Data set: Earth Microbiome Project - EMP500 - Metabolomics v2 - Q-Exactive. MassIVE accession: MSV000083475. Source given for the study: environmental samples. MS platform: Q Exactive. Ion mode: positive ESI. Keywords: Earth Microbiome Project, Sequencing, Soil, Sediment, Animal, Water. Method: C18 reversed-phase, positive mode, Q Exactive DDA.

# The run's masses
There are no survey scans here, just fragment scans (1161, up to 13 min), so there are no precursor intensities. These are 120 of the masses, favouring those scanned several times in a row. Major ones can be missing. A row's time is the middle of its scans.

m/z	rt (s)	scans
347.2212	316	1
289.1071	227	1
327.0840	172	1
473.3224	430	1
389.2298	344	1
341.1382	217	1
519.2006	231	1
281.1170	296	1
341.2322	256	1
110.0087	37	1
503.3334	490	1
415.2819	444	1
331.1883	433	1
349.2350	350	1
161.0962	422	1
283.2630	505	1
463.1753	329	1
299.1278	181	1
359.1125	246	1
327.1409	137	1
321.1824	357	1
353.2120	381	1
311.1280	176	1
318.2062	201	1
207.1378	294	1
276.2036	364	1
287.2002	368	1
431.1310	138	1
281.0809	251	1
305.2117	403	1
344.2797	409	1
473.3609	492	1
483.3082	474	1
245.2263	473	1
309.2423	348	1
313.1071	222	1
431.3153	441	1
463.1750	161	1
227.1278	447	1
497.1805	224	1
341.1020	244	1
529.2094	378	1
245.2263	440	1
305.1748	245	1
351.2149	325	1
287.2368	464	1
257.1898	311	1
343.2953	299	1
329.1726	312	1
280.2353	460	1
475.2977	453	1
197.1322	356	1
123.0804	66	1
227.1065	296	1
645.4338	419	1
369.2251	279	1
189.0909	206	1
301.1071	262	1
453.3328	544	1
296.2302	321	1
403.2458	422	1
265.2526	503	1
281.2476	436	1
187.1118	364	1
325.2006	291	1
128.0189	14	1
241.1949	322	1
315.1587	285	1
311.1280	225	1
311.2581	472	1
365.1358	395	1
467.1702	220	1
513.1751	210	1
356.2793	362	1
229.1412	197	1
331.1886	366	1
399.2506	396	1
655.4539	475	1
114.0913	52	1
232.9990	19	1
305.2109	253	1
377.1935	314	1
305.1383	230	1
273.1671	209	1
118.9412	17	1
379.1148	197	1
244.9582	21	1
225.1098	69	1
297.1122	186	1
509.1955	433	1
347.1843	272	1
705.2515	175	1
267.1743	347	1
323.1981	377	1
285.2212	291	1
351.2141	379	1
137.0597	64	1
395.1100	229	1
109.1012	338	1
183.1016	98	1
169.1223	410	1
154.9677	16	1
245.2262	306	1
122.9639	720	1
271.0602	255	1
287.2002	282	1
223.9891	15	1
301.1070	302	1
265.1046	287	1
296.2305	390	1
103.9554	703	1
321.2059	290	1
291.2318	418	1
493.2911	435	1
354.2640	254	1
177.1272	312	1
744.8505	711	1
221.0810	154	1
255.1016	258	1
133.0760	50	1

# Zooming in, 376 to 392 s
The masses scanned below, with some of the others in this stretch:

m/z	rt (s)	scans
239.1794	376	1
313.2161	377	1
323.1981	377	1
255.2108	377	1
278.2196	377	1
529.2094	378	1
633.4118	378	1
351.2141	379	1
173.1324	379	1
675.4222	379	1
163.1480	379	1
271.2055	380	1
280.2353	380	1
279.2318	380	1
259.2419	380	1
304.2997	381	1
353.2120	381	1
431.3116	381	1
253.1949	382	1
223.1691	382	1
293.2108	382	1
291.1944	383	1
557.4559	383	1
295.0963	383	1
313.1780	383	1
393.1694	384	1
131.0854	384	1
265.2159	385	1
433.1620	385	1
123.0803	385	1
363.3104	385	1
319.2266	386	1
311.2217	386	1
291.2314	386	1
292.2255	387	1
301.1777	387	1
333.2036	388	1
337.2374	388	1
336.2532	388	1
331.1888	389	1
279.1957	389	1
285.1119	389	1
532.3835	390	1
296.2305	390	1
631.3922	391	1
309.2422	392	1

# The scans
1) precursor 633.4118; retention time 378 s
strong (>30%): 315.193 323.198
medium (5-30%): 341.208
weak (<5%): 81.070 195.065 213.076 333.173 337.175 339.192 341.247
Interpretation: Tentative composition C38H58NaO6+.
Candidates for C38H58O6 [M+Na]+, with the chance of each:
  C=C(C)C1CCC2(C(=O)O)CCC3(C)C(CCC4C5(C)CCC(OC(=O)C6CC(C(=O)O)C6(C)C)C(C)(C)C5CCC43C)C12 13%
  none of these 87%
Assigned peaks:
  315.193: C18H28NaO3+
  323.198: C20H28NaO2+
  341.208: C20H30NaO3+

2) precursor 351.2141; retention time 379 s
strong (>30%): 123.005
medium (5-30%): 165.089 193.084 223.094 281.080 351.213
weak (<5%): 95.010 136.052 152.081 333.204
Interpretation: Tentative composition C18H32NaO5+.
Assigned peaks:
  123.005: C4H4NaO3+
  165.089: C8H14NaO2+ (C10H18O3 lost)
  193.084: C9H14NaO3+ (C9H18O2 lost)
  223.094: C10H16NaO4+ (C8H16O lost)
  333.204: C18H30NaO4+ (H2O lost)
  351.213: precursor

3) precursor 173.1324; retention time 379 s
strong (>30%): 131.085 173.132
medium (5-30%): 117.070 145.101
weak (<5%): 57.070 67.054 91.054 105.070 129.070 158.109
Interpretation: Ion formula C13H17+; adduct and structure open.
Assigned peaks:
  91.054: C7H7+ (C6H10 lost)
  117.070: C9H9+ (C4H8 lost)
  131.085: C10H11+ (C3H6 lost)
  145.101: C11H13+ (C2H4 lost)
  173.132: precursor

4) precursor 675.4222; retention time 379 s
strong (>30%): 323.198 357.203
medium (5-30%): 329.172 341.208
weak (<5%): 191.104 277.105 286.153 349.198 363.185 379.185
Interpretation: Tentative composition C40H60NaO7+.
Assigned peaks:
  191.104: C10H16NaO2+
  323.198: C20H28NaO2+
  329.172: C18H26NaO4+
  341.208: C20H30NaO3+
  357.203: C20H30NaO4+

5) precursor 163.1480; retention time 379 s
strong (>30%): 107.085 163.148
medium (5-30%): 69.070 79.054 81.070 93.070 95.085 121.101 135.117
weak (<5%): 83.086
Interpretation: Ion formula C12H19+; adduct and structure open.
Assigned peaks:
  69.070: C5H9+ (C7H10 lost)
  79.054: C6H7+ (C6H12 lost)
  81.070: C6H9+ (C6H10 lost)
  83.086: C6H11+ (C6H8 lost)
  93.070: C7H9+ (C5H10 lost)
  95.085: C7H11+ (C5H8 lost)
  107.085: C8H11+ (C4H8 lost)
  135.117: C10H15+ (C2H4 lost)
  163.148: precursor

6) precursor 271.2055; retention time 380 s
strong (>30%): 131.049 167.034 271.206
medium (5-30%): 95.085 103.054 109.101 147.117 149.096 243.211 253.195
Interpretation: Ion formula C19H27O+; adduct and structure open.
Assigned peaks:
  95.085: C7H11+ (C12H16O lost)
  103.054: C8H7+ (C11H20O lost)
  109.101: C8H13+ (C11H14O lost)
  131.049: C9H7O+ (C10H20 lost)
  147.117: C11H15+ (C8H12O lost)
  149.096: C10H13O+ (C9H14 lost)
  243.211: C18H27+ (CO lost)
  253.195: C19H25+ (H2O lost)
  271.206: precursor

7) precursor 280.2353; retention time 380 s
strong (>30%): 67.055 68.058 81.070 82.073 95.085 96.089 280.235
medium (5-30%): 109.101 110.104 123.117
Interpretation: Ion formula C18H31O2+; adduct and structure open. What was isolated is the M+1 isotope of that ion.

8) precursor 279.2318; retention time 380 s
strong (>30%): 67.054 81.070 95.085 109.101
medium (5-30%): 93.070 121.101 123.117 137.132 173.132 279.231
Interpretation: Ion formula C18H31O2+; adduct and structure open. Class: Fatty Acyls.
Assigned peaks:
  67.054: C5H7+
  81.070: C6H9+ (C12H22O2 lost)
  93.070: C7H9+ (C11H22O2 lost)
  95.085: C7H11+ (C11H20O2 lost)
  109.101: C8H13+ (C10H18O2 lost)
  123.117: C9H15+ (C9H16O2 lost)
  137.132: C10H17+ (C8H14O2 lost)
  279.231: precursor

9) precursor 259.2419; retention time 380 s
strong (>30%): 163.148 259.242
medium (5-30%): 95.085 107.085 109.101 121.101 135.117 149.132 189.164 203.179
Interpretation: Ion formula C19H31+; adduct and structure open.
Assigned peaks:
  95.085: C7H11+ (C12H20 lost)
  107.085: C8H11+ (C11H20 lost)
  109.101: C8H13+ (C11H18 lost)
  135.117: C10H15+ (C9H16 lost)
  149.132: C11H17+ (C8H14 lost)
  163.148: C12H19+ (C7H12 lost)
  189.164: C14H21+ (C5H10 lost)
  203.179: C15H23+ (C4H8 lost)
  259.242: precursor

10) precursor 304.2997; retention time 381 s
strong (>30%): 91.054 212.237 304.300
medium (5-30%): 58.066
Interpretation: [M]+ of C21H38N: Benzododecinium, CCCCCCCCCCCC[N+](C)(C)Cc1ccccc1, or an isomer much like it.
Assigned peaks:
  58.066: C3H8N+
  91.054: C7H7+
  212.237: C14H30N+ (C7H8 lost)
  304.300: precursor

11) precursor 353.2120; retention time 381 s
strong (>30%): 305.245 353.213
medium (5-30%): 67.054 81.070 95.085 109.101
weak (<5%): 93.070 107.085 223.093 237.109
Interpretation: Tentative composition C23H29O3+. May be an in-source fragment. Some main peaks are unassigned, so the spectrum may be mixed.

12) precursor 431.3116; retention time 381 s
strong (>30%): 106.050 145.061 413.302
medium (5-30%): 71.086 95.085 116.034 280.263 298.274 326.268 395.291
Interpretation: C22H43N2O6+; most likely C22H42N2O6 as [M+H]+. No structure assigned. Class: Carboxylic acids and derivatives.
Assigned peaks:
  71.086: C5H11+
  95.085: C7H11+
  106.050: C3H8NO3+
  116.034: C4H6NO3+
  145.061: C5H9N2O3+
  280.263: C18H34NO+ (C4H9NO5 lost)
  298.274: C18H36NO2+ (C4H7NO4 lost)
  326.268: C19H36NO3+ (C3H7NO3 lost)
  395.291: C22H39N2O4+ (2 H2O lost)
  413.302: C22H41N2O5+ (H2O lost)

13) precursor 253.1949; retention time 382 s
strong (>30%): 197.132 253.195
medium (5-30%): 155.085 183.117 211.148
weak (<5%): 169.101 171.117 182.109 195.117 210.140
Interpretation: Ion formula C19H25+; adduct and structure open.
Assigned peaks:
  155.085: C12H11+ (C7H14 lost)
  169.101: C13H13+ (C6H12 lost)
  171.117: C13H15+ (C6H10 lost)
  183.117: C14H15+ (C5H10 lost)
  197.132: C15H17+ (C4H8 lost)
  211.148: C16H19+ (C3H6 lost)
  253.195: precursor

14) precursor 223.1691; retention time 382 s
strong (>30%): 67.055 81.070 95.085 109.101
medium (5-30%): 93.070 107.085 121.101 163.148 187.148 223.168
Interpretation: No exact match. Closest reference: FA 18:3 ([M+H]+ 279.2319), shifted by -56.0626 (-C4H8). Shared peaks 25, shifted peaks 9. Likely C14H22O2, observed as [M+H]+. Suggests C4H8 fewer (shorter chain). The link is tentative.
Assigned peaks:
  67.055: C5H7+ (C9H16O2 lost)
  81.070: C6H9+ (C8H14O2 lost)
  93.070: C7H9+ (C7H14O2 lost)
  95.085: C7H11+ (C7H12O2 lost)
  107.085: C8H11+ (C6H12O2 lost)
  109.101: C8H13+ (C6H10O2 lost)
  163.148: C12H19+ (C2H4O2 lost)
  187.148: C14H19+ (2 H2O lost)
  223.168: precursor

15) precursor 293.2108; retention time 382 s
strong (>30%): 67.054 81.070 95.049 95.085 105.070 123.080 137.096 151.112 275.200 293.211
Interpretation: Ion formula C18H29O3+; adduct and structure open.
Assigned peaks:
  67.054: C5H7+
  81.070: C6H9+
  95.049: C6H7O+ (C12H22O2 lost)
  95.085: C7H11+ (C11H18O3 lost)
  105.070: C8H9+ (C10H20O3 lost)
  123.080: C8H11O+ (C10H18O2 lost)
  137.096: C9H13O+ (C9H16O2 lost)
  151.112: C10H15O+ (C8H14O2 lost)
  275.200: C18H27O2+ (H2O lost)
  293.211: precursor

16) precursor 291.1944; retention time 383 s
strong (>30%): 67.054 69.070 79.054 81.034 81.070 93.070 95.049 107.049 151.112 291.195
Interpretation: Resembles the [M+H]+ spectrum of FA 18:3;O (m/z 295.2268); the precursor differs by -H4. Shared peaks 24, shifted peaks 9. That gives C18H26O3 ([M+H]+). Probably four fewer hydrogens (two more double bonds or rings); the site is not known. The formula is firmer than the structure.
Assigned peaks:
  67.054: C5H7+
  69.070: C5H9+
  79.054: C6H7+
  81.034: C5H5O+
  81.070: C6H9+
  93.070: C7H9+ (C11H18O3 lost)
  95.049: C6H7O+ (C12H20O2 lost)
  107.049: C7H7O+ (C11H20O2 lost)
  151.112: C10H15O+ (C8H12O2 lost)
  291.195: precursor

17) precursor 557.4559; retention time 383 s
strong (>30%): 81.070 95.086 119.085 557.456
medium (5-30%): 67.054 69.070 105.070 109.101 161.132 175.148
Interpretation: Ion formula C36H61O4+; adduct and structure open.
Assigned peaks:
  67.054: C5H7+
  69.070: C5H9+
  81.070: C6H9+
  95.086: C7H11+
  105.070: C8H9+
  109.101: C8H13+
  119.085: C9H11+
  161.132: C12H17+
  175.148: C13H19+
  557.456: precursor

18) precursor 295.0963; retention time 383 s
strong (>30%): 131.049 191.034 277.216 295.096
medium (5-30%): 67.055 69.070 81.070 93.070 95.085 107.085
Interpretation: Tentative composition C18H15O4+.

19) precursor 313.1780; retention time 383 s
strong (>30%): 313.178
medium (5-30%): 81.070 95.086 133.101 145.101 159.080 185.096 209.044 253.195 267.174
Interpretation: Ion formula C18H26NaO3+; adduct and structure open. This ion alone may not settle the call.
Assigned peaks:
  81.070: C6H9+
  95.086: C7H11+
  133.101: C10H13+ (C8H13NaO3 lost)
  145.101: C11H13+ (C7H13NaO3 lost)
  159.080: C11H11O+ (C7H15NaO2 lost)
  185.096: C13H13O+
  313.178: precursor

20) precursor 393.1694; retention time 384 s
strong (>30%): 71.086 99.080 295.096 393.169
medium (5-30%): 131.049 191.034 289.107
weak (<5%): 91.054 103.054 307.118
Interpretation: Tentative composition C24H25O5+.
Assigned peaks:
  71.086: C5H11+
  99.080: C6H11O+
  131.049: C9H7O+
  191.034: C10H7O4+
  289.107: C16H17O5+ (C8H8 lost)
  295.096: C18H15O4+ (C6H10O lost)
  393.169: precursor

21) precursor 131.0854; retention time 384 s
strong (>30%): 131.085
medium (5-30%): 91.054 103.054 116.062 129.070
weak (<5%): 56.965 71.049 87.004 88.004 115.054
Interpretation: Ion formula C10H11+; adduct and structure open.
Assigned peaks:
  91.054: C7H7+ (C3H4 lost)
  103.054: C8H7+ (C2H4 lost)
  115.054: C9H7+ (CH4 lost)
  116.062: C9H8+•
  131.085: precursor

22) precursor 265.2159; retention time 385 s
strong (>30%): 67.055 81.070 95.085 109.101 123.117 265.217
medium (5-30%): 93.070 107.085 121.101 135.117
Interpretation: Ion formula C17H29O2+; adduct and structure open.
Assigned peaks:
  67.055: C5H7+ (C12H22O2 lost)
  81.070: C6H9+ (C11H20O2 lost)
  93.070: C7H9+ (C10H20O2 lost)
  95.085: C7H11+ (C10H18O2 lost)
  107.085: C8H11+ (C9H18O2 lost)
  109.101: C8H13+ (C9H16O2 lost)
  123.117: C9H15+ (C8H14O2 lost)
  135.117: C10H15+ (C7H14O2 lost)
  265.217: precursor

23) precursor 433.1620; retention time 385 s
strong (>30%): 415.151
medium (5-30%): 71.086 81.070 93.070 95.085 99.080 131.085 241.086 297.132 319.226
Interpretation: Tentative composition C24H26NaO6+.
Assigned peaks:
  71.086: C5H11+
  81.070: C6H9+
  93.070: C7H9+
  95.085: C7H11+
  99.080: C6H11O+
  131.085: C10H11+
  241.086: C15H13O3+ (C9H13NaO3 lost)
  415.151: C24H24NaO5+ (H2O lost)

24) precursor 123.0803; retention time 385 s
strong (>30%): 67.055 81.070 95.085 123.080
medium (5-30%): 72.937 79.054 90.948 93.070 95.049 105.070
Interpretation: Ion formula C8H11O+; adduct and structure open.
Assigned peaks:
  67.055: C5H7+ (C3H4O lost)
  79.054: C6H7+ (C2H4O lost)
  81.070: C6H9+ (C2H2O lost)
  93.070: C7H9+ (CH2O lost)
  95.049: C6H7O+ (C2H4 lost)
  95.085: C7H11+ (CO lost)
  105.070: C8H9+ (H2O lost)
  123.080: precursor

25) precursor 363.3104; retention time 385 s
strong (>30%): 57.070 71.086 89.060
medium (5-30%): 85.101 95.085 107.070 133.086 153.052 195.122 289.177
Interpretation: Formula C20H42O5, ion [M+H]+. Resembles 3,6,9,12-Tetraoxatetracosan-1-ol (CCCCCCCCCCCCOCCOCCOCCOCCO) but not peak for peak; possibly an isomer. The spectrum does not place double bonds or branches.
Assigned peaks:
  57.070: C4H9+
  71.086: C5H11+
  85.101: C6H13+
  107.070: C4H11O3+
  195.122: C8H19O5+ (C12H24 lost)

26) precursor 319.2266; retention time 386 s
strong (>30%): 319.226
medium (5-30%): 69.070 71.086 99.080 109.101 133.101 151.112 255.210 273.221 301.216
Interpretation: Ion formula C20H31O3+; adduct and structure open.
Assigned peaks:
  69.070: C5H9+
  71.086: C5H11+
  99.080: C6H11O+
  109.101: C8H13+
  133.101: C10H13+ (C10H18O3 lost)
  151.112: C10H15O+ (C10H16O2 lost)
  255.210: C19H27+ (CH2O2 + H2O lost)
  273.221: C19H29O+ (CH2O2 lost)
  301.216: C20H29O2+ (H2O lost)
  319.226: precursor

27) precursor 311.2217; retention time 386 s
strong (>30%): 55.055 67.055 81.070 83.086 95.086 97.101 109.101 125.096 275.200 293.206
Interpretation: Ion formula C18H31O4+; adduct and structure open.
Assigned peaks:
  55.055: C4H7+
  67.055: C5H7+
  81.070: C6H9+
  83.086: C6H11+
  95.086: C7H11+
  97.101: C7H13+
  109.101: C8H13+
  125.096: C8H13O+ (C10H18O3 lost)
  275.200: C18H27O2+ (2 H2O lost)

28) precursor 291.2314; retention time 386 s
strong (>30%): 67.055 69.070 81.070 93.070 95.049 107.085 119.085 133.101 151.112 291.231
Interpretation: Ion formula C19H31O2+; adduct and structure open.
Assigned peaks:
  67.055: C5H7+
  69.070: C5H9+
  81.070: C6H9+
  93.070: C7H9+ (C12H22O2 lost)
  95.049: C6H7O+ (C13H24O lost)
  107.085: C8H11+ (C11H20O2 lost)
  119.085: C9H11+ (C10H20O2 lost)
  133.101: C10H13+ (C9H18O2 lost)
  151.112: C10H15O+ (C9H16O lost)
  291.231: precursor

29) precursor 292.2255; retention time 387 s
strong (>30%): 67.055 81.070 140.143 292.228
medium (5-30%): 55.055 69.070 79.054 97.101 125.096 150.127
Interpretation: By mass alone: 150.127 C10H16N+, 140.143 C9H18N+, 125.096 C8H13O+, 97.101 C7H13+, 81.070 C6H9+, 79.054 C6H7+, 69.070 C5H9+, 67.055 C5H7+, 55.055 C4H7+. No confident formula. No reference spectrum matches.

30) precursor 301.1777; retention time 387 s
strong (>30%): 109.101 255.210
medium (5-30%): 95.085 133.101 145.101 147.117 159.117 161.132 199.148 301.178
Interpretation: By mass alone: 161.132 C12H17+, 159.117 C12H15+, 147.117 C11H15+, 145.101 C11H13+, 133.101 C10H13+, 109.101 C8H13+, 95.085 C7H11+. No confident formula. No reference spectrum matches.

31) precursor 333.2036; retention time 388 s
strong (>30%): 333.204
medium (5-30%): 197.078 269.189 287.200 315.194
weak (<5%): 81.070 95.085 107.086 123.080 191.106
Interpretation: Tentative composition C18H30NaO4+.
Assigned peaks:
  81.070: C6H9+
  95.085: C7H11+
  107.086: C8H11+
  123.080: C8H11O+
  191.106: C12H15O2+
  197.078: C8H14NaO4+ (C10H16 lost)
  333.204: precursor

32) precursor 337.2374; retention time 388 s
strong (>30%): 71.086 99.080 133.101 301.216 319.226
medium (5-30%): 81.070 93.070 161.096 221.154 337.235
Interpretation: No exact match. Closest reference: FA 18:2;O3 ([M+H-2H2O]+ 293.2111), shifted by +44.0262 (+C2H4O). (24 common, 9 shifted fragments) That gives C20H33O4+. The formula is firmer than the structure.
Assigned peaks:
  81.070: C6H9+
  93.070: C7H9+
  99.080: C6H11O+
  133.101: C10H13+
  161.096: C11H13O+ (C9H20O3 lost)
  301.216: C20H29O2+ (2 H2O lost)
  319.226: C20H31O3+ (H2O lost)
  337.235: precursor

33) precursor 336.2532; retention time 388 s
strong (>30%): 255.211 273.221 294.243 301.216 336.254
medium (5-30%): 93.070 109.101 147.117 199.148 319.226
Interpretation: Ion formula C20H34NO3+; adduct and structure open.
Assigned peaks:
  93.070: C7H9+
  109.101: C8H13+
  147.117: C11H15+ (C9H19NO3 lost)
  255.211: C19H27+
  273.221: C19H29O+ (CH5NO2 lost)
  294.243: C18H32NO2+ (C2H2O lost)
  301.216: C20H29O2+ (H2O + NH3 lost)
  319.226: C20H31O3+ (NH3 lost)
  336.254: precursor

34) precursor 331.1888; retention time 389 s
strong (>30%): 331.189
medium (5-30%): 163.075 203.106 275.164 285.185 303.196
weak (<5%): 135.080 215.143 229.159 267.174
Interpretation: Tentative composition C20H27O4+.
Assigned peaks:
  135.080: C9H11O+ (C11H16O3 lost)
  163.075: C10H11O2+ (C10H16O2 lost)
  203.106: C13H15O2+ (C7H12O2 lost)
  215.143: C15H19O+ (C5H8O3 lost)
  229.159: C16H21O+ (C4H6O3 lost)
  267.174: C19H23O+ (CH2O2 + H2O lost)
  275.164: C17H23O3+ (C3H4O lost)
  285.185: C19H25O2+ (CH2O2 lost)
  303.196: C19H27O3+ (CO lost)
  331.189: precursor

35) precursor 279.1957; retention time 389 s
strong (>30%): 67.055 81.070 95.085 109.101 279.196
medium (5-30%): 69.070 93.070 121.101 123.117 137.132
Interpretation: Ion formula C17H27O3+; adduct and structure open.
Assigned peaks:
  67.055: C5H7+
  69.070: C5H9+
  81.070: C6H9+ (C11H18O3 lost)
  93.070: C7H9+ (C10H18O3 lost)
  95.085: C7H11+ (C10H16O3 lost)
  109.101: C8H13+ (C9H14O3 lost)
  123.117: C9H15+ (C8H12O3 lost)
  137.132: C10H17+ (C7H10O3 lost)
  279.196: precursor

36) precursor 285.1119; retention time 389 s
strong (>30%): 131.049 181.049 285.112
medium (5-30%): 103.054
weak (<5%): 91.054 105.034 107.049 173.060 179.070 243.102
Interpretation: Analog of Pinocembrin (O=C1CC(c2ccccc2)Oc2cc(O)cc(O)c21); mass difference +28.0313, +C2H4. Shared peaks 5, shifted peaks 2. Likely C17H16O4, observed as [M+H]+.
Assigned peaks:
  91.054: C7H7+ (C10H10O4 lost)
  103.054: C8H7+ (C9H10O4 lost)
  107.049: C7H7O+ (C10H10O3 lost)
  131.049: C9H7O+ (C8H10O3 lost)
  173.060: C11H9O2+ (C6H8O2 lost)
  179.070: C10H11O3+ (C7H6O lost)
  181.049: C9H9O4+ (C8H8 lost)
  243.102: C15H15O3+ (C2H2O lost)
  285.112: precursor

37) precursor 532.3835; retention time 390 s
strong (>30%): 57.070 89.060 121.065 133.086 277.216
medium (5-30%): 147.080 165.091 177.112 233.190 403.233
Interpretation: [M+NH4]+ of C28H50O8, probably CC(C)(C)CC(C)(C)c1ccc(OCCOCCOCCOCCOCCOCCOCCO)cc1. Class: Benzene and substituted derivatives.
Candidates for C28H50O8 [M+NH4]+, with the chance of each:
  CC(C)(C)CC(C)(C)c1ccc(OCCOCCOCCOCCOCCOCCOCCO)cc1 77%
  none of these 23%
Assigned peaks:
  57.070: C4H9+
  121.065: C8H9O+
  147.080: C10H11O+
  165.091: C10H13O2+
  233.190: C16H25O+
  277.216: C18H29O2+
  403.233: C20H35O8+ (C8H19N lost)

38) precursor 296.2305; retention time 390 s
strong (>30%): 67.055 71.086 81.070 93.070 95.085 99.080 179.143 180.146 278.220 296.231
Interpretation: Ion formula C18H31O3+; adduct and structure open. What was isolated is the M+1 isotope of that ion.

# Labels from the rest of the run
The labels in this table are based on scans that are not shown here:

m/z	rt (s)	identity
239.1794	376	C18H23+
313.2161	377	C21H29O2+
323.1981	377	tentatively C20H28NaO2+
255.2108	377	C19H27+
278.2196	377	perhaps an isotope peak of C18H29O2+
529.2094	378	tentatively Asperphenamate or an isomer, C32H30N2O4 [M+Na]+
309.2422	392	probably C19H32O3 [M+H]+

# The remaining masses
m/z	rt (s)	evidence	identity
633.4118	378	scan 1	tentatively C38H58NaO6+
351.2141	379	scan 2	tentatively C18H32NaO5+
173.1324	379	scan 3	C13H17+
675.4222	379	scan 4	tentatively C40H60NaO7+
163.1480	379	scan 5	C12H19+
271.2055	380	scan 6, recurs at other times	C19H27O+ (perhaps background, or a peak's tail)
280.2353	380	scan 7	perhaps an isotope peak of C18H31O2+
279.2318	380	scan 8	C18H31O2+
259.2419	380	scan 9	C19H31+
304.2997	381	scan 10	Benzododecinium or an isomer, C21H38N [M]+, usually a lab contaminant
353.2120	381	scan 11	tentatively C23H29O3+ (the spectrum may be mixed)
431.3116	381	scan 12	probably C22H42N2O6 [M+H]+
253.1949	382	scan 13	C19H25+
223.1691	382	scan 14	probably C14H22O2 [M+H]+
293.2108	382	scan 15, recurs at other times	C18H29O3+ (perhaps background, or a peak's tail)
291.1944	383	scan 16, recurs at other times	probably C18H26O3 [M+H]+ (perhaps background, or a peak's tail)
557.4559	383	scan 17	C36H61O4+
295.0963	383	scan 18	tentatively C18H15O4+
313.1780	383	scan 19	probably C18H26NaO3+
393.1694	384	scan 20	tentatively C24H25O5+
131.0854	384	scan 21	C10H11+
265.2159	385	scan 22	C17H29O2+
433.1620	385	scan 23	tentatively C24H26NaO6+
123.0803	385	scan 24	C8H11O+
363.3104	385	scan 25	tentatively 3,6,9,12-Tetraoxatetracosan-1-ol or an isomer, C20H42O5 [M+H]+, usually a lab contaminant
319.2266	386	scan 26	C20H31O3+
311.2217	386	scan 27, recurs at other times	C18H31O4+ (perhaps background, or a peak's tail)
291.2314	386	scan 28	C19H31O2+
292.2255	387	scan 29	unlabelled
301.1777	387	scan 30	unlabelled
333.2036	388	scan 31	tentatively C18H30NaO4+
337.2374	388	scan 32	C20H33O4+
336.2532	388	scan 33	C20H34NO3+
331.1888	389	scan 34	tentatively C20H27O4+
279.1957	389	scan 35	C17H27O3+
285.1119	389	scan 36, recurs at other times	probably C17H16O4 [M+H]+ (perhaps background, or a peak's tail)
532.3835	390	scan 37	likely CC(C)(C)CC(C)(C)c1ccc(OCCOCCOCCOCCOCCOCCOCCO)cc1, C28H50O8 [M+NH4]+, usually a lab contaminant
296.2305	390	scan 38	perhaps an isotope peak of C18H31O3+
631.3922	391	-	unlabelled